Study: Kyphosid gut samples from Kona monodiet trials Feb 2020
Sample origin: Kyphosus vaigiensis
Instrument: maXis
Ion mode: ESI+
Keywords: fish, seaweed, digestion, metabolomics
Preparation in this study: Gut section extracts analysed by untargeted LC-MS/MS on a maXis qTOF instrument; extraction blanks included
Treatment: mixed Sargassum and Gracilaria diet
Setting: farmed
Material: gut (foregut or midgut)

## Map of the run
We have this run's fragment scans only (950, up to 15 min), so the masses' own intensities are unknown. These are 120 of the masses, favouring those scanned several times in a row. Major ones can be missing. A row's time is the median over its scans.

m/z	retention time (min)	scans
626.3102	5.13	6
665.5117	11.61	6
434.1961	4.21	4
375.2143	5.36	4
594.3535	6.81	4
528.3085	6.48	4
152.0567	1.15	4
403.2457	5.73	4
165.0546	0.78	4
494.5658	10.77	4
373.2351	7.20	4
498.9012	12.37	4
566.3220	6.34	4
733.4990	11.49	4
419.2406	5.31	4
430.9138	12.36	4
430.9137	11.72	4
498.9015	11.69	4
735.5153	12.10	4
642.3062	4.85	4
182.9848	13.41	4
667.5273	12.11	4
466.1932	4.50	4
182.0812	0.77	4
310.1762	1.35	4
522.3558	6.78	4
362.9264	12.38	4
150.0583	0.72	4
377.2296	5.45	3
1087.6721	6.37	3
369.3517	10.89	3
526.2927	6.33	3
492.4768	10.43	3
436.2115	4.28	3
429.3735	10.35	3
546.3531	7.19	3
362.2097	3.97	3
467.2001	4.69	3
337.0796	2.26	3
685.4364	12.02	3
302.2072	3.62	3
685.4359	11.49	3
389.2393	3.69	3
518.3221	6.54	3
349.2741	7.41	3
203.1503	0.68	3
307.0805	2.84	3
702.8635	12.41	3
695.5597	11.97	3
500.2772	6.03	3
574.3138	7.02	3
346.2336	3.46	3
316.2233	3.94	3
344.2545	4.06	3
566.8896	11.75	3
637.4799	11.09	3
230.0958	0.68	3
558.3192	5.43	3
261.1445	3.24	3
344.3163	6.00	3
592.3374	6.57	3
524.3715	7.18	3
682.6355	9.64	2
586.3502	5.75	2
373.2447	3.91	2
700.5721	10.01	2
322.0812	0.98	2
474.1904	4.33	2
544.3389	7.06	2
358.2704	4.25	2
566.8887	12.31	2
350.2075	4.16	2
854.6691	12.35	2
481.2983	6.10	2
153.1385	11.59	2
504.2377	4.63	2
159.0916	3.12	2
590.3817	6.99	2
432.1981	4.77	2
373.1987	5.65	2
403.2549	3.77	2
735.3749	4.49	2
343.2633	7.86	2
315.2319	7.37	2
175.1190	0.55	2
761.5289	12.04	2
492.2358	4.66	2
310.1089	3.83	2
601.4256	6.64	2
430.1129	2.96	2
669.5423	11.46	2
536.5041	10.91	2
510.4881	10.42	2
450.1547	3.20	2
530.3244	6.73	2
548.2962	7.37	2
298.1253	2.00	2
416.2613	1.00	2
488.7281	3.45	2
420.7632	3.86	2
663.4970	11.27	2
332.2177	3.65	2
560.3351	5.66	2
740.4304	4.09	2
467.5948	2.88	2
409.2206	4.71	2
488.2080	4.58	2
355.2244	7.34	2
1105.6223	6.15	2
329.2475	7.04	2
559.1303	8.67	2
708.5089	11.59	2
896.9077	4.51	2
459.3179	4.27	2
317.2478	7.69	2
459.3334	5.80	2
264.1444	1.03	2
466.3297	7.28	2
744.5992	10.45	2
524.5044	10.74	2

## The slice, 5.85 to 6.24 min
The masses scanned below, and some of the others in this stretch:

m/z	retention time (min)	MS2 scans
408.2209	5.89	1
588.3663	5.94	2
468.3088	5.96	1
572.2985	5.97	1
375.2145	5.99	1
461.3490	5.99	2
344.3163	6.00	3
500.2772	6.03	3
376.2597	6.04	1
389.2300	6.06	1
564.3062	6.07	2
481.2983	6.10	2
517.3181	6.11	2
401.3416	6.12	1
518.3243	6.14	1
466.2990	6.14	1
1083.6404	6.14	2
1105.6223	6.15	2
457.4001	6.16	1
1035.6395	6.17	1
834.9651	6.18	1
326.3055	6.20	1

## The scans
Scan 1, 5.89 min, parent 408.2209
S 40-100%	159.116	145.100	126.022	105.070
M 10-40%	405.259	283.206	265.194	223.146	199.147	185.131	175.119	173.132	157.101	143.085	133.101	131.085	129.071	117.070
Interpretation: Best ion formula, uncertain: C22H34NO4S+. Confidence 0.84.
Annotated peaks:
  283.206 C20H27O+
  265.194 C20H25+
  199.147 C15H19+
  159.116 C12H15+
  157.101 C12H13+
  145.100 C11H13+
  143.085 C11H11+
  133.101 C10H13+
  131.085 C10H11+
  129.071 C10H9+
  126.022 C2H8NO3S+
  117.070 C9H9+
  105.070 C8H9+

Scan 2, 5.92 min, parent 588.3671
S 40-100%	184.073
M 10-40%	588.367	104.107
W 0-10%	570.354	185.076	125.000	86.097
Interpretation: Lipid PC 22:3 (C30H54NO8P, [M+H]+); chains and positions are not fixed. Confidence 0.93.
Annotated peaks:
  588.367 C30H55NO8P+ (precursor)
  184.073 C5H15NO4P+
  104.107 C5H14NO+

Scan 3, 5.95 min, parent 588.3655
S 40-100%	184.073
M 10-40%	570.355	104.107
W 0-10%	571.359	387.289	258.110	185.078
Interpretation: Likely formula C30H54NO8P ([M+H]+, ion C30H55NO8P+). Confidence 0.90. Likely class: Glycerophospholipids.
Annotated peaks:
  570.355 C30H53NO7P+ (loss of H2O)
  387.289 C25H39O3+
  184.073 C5H15NO4P+
  104.107 C5H14NO+

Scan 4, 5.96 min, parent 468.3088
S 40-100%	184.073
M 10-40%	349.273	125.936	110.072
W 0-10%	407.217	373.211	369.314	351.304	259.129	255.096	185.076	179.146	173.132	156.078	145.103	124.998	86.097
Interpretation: The ion is C22H47NO7P+. Confidence 0.98. Likely class: Glycerophospholipids.
Annotated peaks:
  184.073 C5H15NO4P+
  156.078 C4H15NO3P+
  86.097 C5H12N+

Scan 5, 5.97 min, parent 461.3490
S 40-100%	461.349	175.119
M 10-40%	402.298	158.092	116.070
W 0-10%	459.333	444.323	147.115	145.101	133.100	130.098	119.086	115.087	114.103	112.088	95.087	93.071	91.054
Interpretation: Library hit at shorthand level: FA 20:4 amide of arginine | C26H44N4O3 | [M+H]+. Belongs to N-acyl amide.
Annotated peaks:
  461.349 C26H45N4O3+ (precursor)
  444.323 C26H42N3O3+ (loss of NH3)
  175.119 C6H15N4O2+
  158.092 C6H12N3O2+
  145.101 C11H13+
  130.098 C5H12N3O+
  119.086 C9H11+
  116.070 C5H10NO2+
  115.087 C5H11N2O+
  114.103 C5H12N3+
  112.088 C5H10N3+
  93.071 C7H9+
  91.054 C7H7+

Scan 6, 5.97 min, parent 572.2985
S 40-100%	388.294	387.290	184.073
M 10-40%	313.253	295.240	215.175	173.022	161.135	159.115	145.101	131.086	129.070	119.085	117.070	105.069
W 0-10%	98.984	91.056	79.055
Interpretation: A weak lead: LPS 22:5, C28H46NO9P, [M+H]+. Confidence 0.63.
Annotated peaks:
  387.290 C25H39O3+
  313.253 C22H33O+
  295.240 C15H36O3P+
  184.073 C5H15NO4P+
  145.101 C11H13+
  131.086 C10H11+
  129.070 C10H9+
  117.070 C9H9+
  105.069 C8H9+
  98.984 H4O4P+
  79.055 C6H7+

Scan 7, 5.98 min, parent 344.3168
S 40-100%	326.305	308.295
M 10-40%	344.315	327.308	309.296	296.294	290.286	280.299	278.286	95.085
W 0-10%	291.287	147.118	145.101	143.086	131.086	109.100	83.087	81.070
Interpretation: Likely formula C20H41NO3 ([M+H]+, ion C20H42NO3+). Confidence 0.97.
Annotated peaks:
  344.315 C20H42NO3+ (precursor)
  326.305 C20H40NO2+ (loss of H2O)
  308.295 C20H38NO+ (loss of 2 H2O)
  296.294 C19H38NO+ (loss of CH4O2)
  147.118 C11H15+
  145.101 C11H13+
  131.086 C10H11+
  95.085 C7H11+
  81.070 C6H9+

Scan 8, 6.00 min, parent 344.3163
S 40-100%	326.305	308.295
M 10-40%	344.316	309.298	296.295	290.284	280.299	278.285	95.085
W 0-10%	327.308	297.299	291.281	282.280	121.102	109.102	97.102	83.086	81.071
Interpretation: Likely formula C20H41NO3 ([M+H]+, ion C20H42NO3+). Confidence 0.97.
Annotated peaks:
  344.316 C20H42NO3+ (precursor)
  326.305 C20H40NO2+ (loss of H2O)
  308.295 C20H38NO+ (loss of 2 H2O)
  296.295 C19H38NO+ (loss of CH4O2)
  290.284 C20H36N+ (loss of 3 H2O)
  280.299 C19H38N+ (loss of CH2O2 + H2O)
  278.285 C19H36N+
  121.102 C9H13+
  109.102 C8H13+
  97.102 C7H13+
  95.085 C7H11+
  83.086 C6H11+

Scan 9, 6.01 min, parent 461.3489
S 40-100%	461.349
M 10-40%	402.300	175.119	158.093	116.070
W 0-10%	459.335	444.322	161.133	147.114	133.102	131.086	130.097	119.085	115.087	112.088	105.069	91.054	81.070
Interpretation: Lipid FA 20:4 amide of arginine (C26H44N4O3, [M+H]+), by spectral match. The chain is known only by its carbons and double bonds. Belongs to N-acyl amide.
Annotated peaks:
  461.349 C26H45N4O3+ (precursor)
  444.322 C26H42N3O3+ (loss of NH3)
  402.300 C25H40NO3+ (loss of CH5N3)
  175.119 C6H15N4O2+
  161.133 C12H17+
  158.093 C6H12N3O2+
  133.102 C10H13+
  131.086 C10H11+
  130.097 C5H12N3O+
  119.085 C9H11+
  116.070 C5H10NO2+
  115.087 C5H11N2O+
  112.088 C5H10N3+
  91.054 C7H7+
  81.070 C6H9+

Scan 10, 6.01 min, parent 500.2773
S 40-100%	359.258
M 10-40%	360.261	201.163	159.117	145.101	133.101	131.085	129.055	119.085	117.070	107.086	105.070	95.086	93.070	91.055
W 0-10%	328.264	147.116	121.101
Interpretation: LPE 20:5, C25H42NO7P, [M+H]+; lysophosphatidylethanolamine by its class-specific fragments. The chain is known only by its carbons and double bonds.
Annotated peaks:
  359.258 C23H35O3+
  328.264 C22H34NO+
  201.163 C15H21+
  159.117 C12H15+
  147.116 C11H15+
  145.101 C11H13+
  133.101 C10H13+
  131.085 C10H11+
  129.055 C6H9O3+
  121.101 C9H13+
  119.085 C9H11+
  117.070 C9H9+
  107.086 C8H11+
  105.070 C8H9+
  95.086 C7H11+
  93.070 C7H9+
  91.055 C7H7+

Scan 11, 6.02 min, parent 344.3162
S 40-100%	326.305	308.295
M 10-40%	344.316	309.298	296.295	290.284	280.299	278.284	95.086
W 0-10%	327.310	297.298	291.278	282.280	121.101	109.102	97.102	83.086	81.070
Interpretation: Likely formula C20H41NO3 ([M+H]+, ion C20H42NO3+). Confidence 0.98.
Annotated peaks:
  344.316 C20H42NO3+ (precursor)
  326.305 C20H40NO2+ (loss of H2O)
  308.295 C20H38NO+ (loss of 2 H2O)
  296.295 C19H38NO+ (loss of CH4O2)
  290.284 C20H36N+ (loss of 3 H2O)
  282.280 C18H36NO+ (loss of C2H6O2)
  280.299 C19H38N+ (loss of CH2O2 + H2O)
  278.284 C19H36N+
  121.101 C9H13+
  109.102 C8H13+
  97.102 C7H13+
  95.086 C7H11+
  83.086 C6H11+
  81.070 C6H9+

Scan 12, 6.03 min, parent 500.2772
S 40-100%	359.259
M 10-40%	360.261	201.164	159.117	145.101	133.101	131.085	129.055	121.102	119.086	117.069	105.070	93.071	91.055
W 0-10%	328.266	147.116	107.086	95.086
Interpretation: Fragments are those of a lysophosphatidylethanolamine. Mass fits LPE 20:5, C25H42NO7P, as [M+H]+.
Annotated peaks:
  359.259 C23H35O3+
  201.164 C15H21+
  159.117 C12H15+
  147.116 C11H15+
  145.101 C11H13+
  133.101 C10H13+
  131.085 C10H11+
  129.055 C6H9O3+
  121.102 C9H13+
  119.086 C9H11+
  117.069 C9H9+
  107.086 C8H11+
  105.070 C8H9+
  95.086 C7H11+
  93.071 C7H9+
  91.055 C7H7+

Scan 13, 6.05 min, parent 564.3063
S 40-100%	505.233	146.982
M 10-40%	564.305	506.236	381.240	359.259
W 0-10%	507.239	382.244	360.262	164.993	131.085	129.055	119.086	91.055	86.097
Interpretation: Probably LPC 20:5, C28H48NO7P, as [M+Na]+. Confidence 0.83.
Annotated peaks:
  564.305 C28H48NNaO7P+ (precursor)
  505.233 C25H39NaO7P+ (loss of C3H9N)
  359.259 C23H35O3+
  164.993 C2H7NaO5P+
  146.982 C2H5NaO4P+
  131.085 C10H11+
  86.097 C5H12N+

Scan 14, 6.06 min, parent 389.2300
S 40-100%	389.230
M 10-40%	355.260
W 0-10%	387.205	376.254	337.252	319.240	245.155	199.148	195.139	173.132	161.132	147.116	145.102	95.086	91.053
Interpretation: Best ion formula, uncertain: C21H34NaO5+. Another ion of the same compound would help confirm this. Confidence 0.77.
Annotated peaks:
  389.230 C21H34NaO5+ (precursor)
  199.148 C15H19+
  195.139 C12H19O2+
  173.132 C13H17+
  161.132 C12H17+
  147.116 C11H15+
  145.102 C11H13+
  95.086 C7H11+
  91.053 C7H7+

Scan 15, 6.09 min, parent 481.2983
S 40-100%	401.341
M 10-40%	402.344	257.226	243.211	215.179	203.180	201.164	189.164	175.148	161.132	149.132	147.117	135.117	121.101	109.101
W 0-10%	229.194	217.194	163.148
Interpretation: Likely formula C27H48O7S ([M+H-2H2O]+, ion C27H45O5S+). Confidence 0.82. Likely class: Steroids and steroid derivatives.
Annotated peaks:
  401.341 C27H45O2+ (loss of SO3)
  257.226 C19H29+
  243.211 C18H27+
  229.194 C17H25+
  217.194 C16H25+
  215.179 C16H23+
  203.180 C15H23+
  201.164 C15H21+
  189.164 C14H21+
  175.148 C13H19+
  163.148 C12H19+
  161.132 C12H17+
  149.132 C11H17+
  147.117 C11H15+
  135.117 C10H15+
  121.101 C9H13+
  109.101 C8H13+

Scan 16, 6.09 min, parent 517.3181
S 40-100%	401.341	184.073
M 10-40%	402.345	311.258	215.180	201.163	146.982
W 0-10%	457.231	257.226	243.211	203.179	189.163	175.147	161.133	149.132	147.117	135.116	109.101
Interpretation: Comes out with scan 15, and the two masses fit one molecule, C27H48O7S, as [M+H-2H2O]+ there and [M+H]+ here. From this scan alone: By mass alone: 161.133 C12H17+, 149.132 C11H17+, 147.117 C11H15+, 109.101 C8H13+.

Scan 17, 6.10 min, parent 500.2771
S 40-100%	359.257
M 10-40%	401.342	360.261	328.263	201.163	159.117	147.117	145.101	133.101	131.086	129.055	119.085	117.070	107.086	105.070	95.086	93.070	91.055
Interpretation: Level 3: LPE 20:5 | C25H42NO7P | [M+H]+.
Annotated peaks:
  359.257 C23H35O3+
  328.263 C22H34NO+
  159.117 C12H15+
  147.117 C11H15+
  145.101 C11H13+
  133.101 C10H13+
  131.086 C10H11+
  129.055 C6H9O3+
  119.085 C9H11+
  117.070 C9H9+
  107.086 C8H11+
  105.070 C8H9+
  95.086 C7H11+
  93.070 C7H9+
  91.055 C7H7+

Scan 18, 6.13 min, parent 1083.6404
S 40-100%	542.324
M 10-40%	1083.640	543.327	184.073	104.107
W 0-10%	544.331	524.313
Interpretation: Elutes with scan 13, and together they fit one molecule, C28H48NO7P, as [M+Na]+ there and [2M+H]+ here. That would make the ion C56H97N2O14P2+.

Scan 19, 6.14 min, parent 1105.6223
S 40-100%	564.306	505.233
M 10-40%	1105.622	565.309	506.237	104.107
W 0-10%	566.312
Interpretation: Best ion formula, uncertain: C56H96N2NaO14P2+. Some main peaks are unassigned, so the spectrum may be mixed.

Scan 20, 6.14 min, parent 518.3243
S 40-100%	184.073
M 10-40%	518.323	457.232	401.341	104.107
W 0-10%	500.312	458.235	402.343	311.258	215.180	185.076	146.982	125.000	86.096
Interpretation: Probably LPC 18:3, C26H48NO7P, as [M+H]+. Confidence 0.73.
Annotated peaks:
  518.323 C26H49NO7P+ (precursor)
  500.312 C26H47NO6P+ (loss of H2O)
  311.258 C19H35O3+
  215.180 C16H23+
  184.073 C5H15NO4P+
  125.000 C2H6O4P+
  104.107 C5H14NO+

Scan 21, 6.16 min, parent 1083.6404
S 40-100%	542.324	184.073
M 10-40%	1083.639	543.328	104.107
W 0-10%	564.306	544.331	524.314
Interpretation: Comes out with scan 13, and together they fit one molecule, C28H48NO7P, as [M+Na]+ there and [2M+H]+ here. That would make the ion C56H97N2O14P2+.

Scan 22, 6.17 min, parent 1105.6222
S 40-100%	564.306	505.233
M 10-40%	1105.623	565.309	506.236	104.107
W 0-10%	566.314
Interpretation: Best ion formula, uncertain: C56H96N2NaO14P2+. Some main peaks are unassigned, so the spectrum may be mixed.

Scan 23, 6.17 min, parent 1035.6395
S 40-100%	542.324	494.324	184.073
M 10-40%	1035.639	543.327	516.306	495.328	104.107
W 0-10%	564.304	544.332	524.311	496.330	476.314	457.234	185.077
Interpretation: Appears at about the same time as scan 20, and together they fit one molecule, C26H48NO7P, as [M+H]+ there and [2M+H]+ here. A weak lead: LPC 18:3, C26H48NO7P, [2M+H]+. Another ion of the same compound would help confirm this. Confidence 0.54.
Annotated peaks:
  1035.639 C52H97N2O14P2+ (precursor)
  494.324 C24H49NO7P+
  476.314 C24H47NO6P+
  184.073 C5H15NO4P+
  104.107 C5H14NO+

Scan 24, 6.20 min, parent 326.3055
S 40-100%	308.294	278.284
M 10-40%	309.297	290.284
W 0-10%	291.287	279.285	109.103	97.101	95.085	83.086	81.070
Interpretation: Likely formula C20H39NO2 ([M+H]+, ion C20H40NO2+). Confidence 0.96.
Annotated peaks:
  308.294 C20H38NO+ (loss of H2O)
  290.284 C20H36N+ (loss of 2 H2O)
  278.284 C19H36N+ (loss of CH4O2)
  95.085 C7H11+

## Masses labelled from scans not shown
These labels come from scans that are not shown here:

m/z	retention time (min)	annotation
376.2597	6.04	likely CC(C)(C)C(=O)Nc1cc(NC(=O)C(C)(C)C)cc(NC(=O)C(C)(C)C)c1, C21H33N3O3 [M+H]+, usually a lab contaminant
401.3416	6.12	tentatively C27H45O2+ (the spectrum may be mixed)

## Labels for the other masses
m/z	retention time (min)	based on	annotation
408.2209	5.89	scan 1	tentatively C22H34NO4S+
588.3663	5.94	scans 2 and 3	PC 22:3, C30H54NO8P [M+H]+
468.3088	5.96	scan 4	C22H47NO7P+
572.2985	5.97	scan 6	tentatively LPS 22:5, C28H46NO9P [M+H]+
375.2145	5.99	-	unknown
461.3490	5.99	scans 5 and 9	putatively FA 20:4 amide of arginine, C26H44N4O3 [M+H]+
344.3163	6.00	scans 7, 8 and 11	probably C20H41NO3 [M+H]+
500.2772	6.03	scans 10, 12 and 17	LPE 20:5, C25H42NO7P [M+H]+
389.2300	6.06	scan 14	tentatively C21H34NaO5+
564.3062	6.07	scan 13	likely LPC 20:5, C28H48NO7P [M+Na]+
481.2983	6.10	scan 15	probably C27H48O7S [M+H-2H2O]+
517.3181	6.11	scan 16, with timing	probably [M+H]+ of the molecule that gives 481.2983 (C27H48O7S)
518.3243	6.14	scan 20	likely LPC 18:3, C26H48NO7P [M+H]+
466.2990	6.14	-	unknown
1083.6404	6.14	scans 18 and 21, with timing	probably [2M+H]+ of the molecule that gives 564.3062 (likely LPC 20:5)
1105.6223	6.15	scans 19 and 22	tentatively C56H96N2NaO14P2+ (the spectrum may be mixed)
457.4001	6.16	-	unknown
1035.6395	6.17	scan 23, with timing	probably [2M+H]+ of the molecule that gives 518.3243 (likely LPC 18:3)
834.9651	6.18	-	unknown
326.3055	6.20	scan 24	probably C20H39NO2 [M+H]+

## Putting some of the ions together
- At 6.07 min, 2 masses probably come from one molecule, likely LPC 20:5 (C28H48NO7P): 564.3062 [M+Na]+ and 1083.6404 [2M+H]+.
- At 6.10 min, 2 masses probably come from one molecule, C27H48O7S: 481.2983 [M+H-2H2O]+ and 517.3181 [M+H]+.
- At 6.14 min, 2 masses probably come from one molecule, likely LPC 18:3 (C26H48NO7P): 518.3243 [M+H]+ and 1035.6395 [2M+H]+.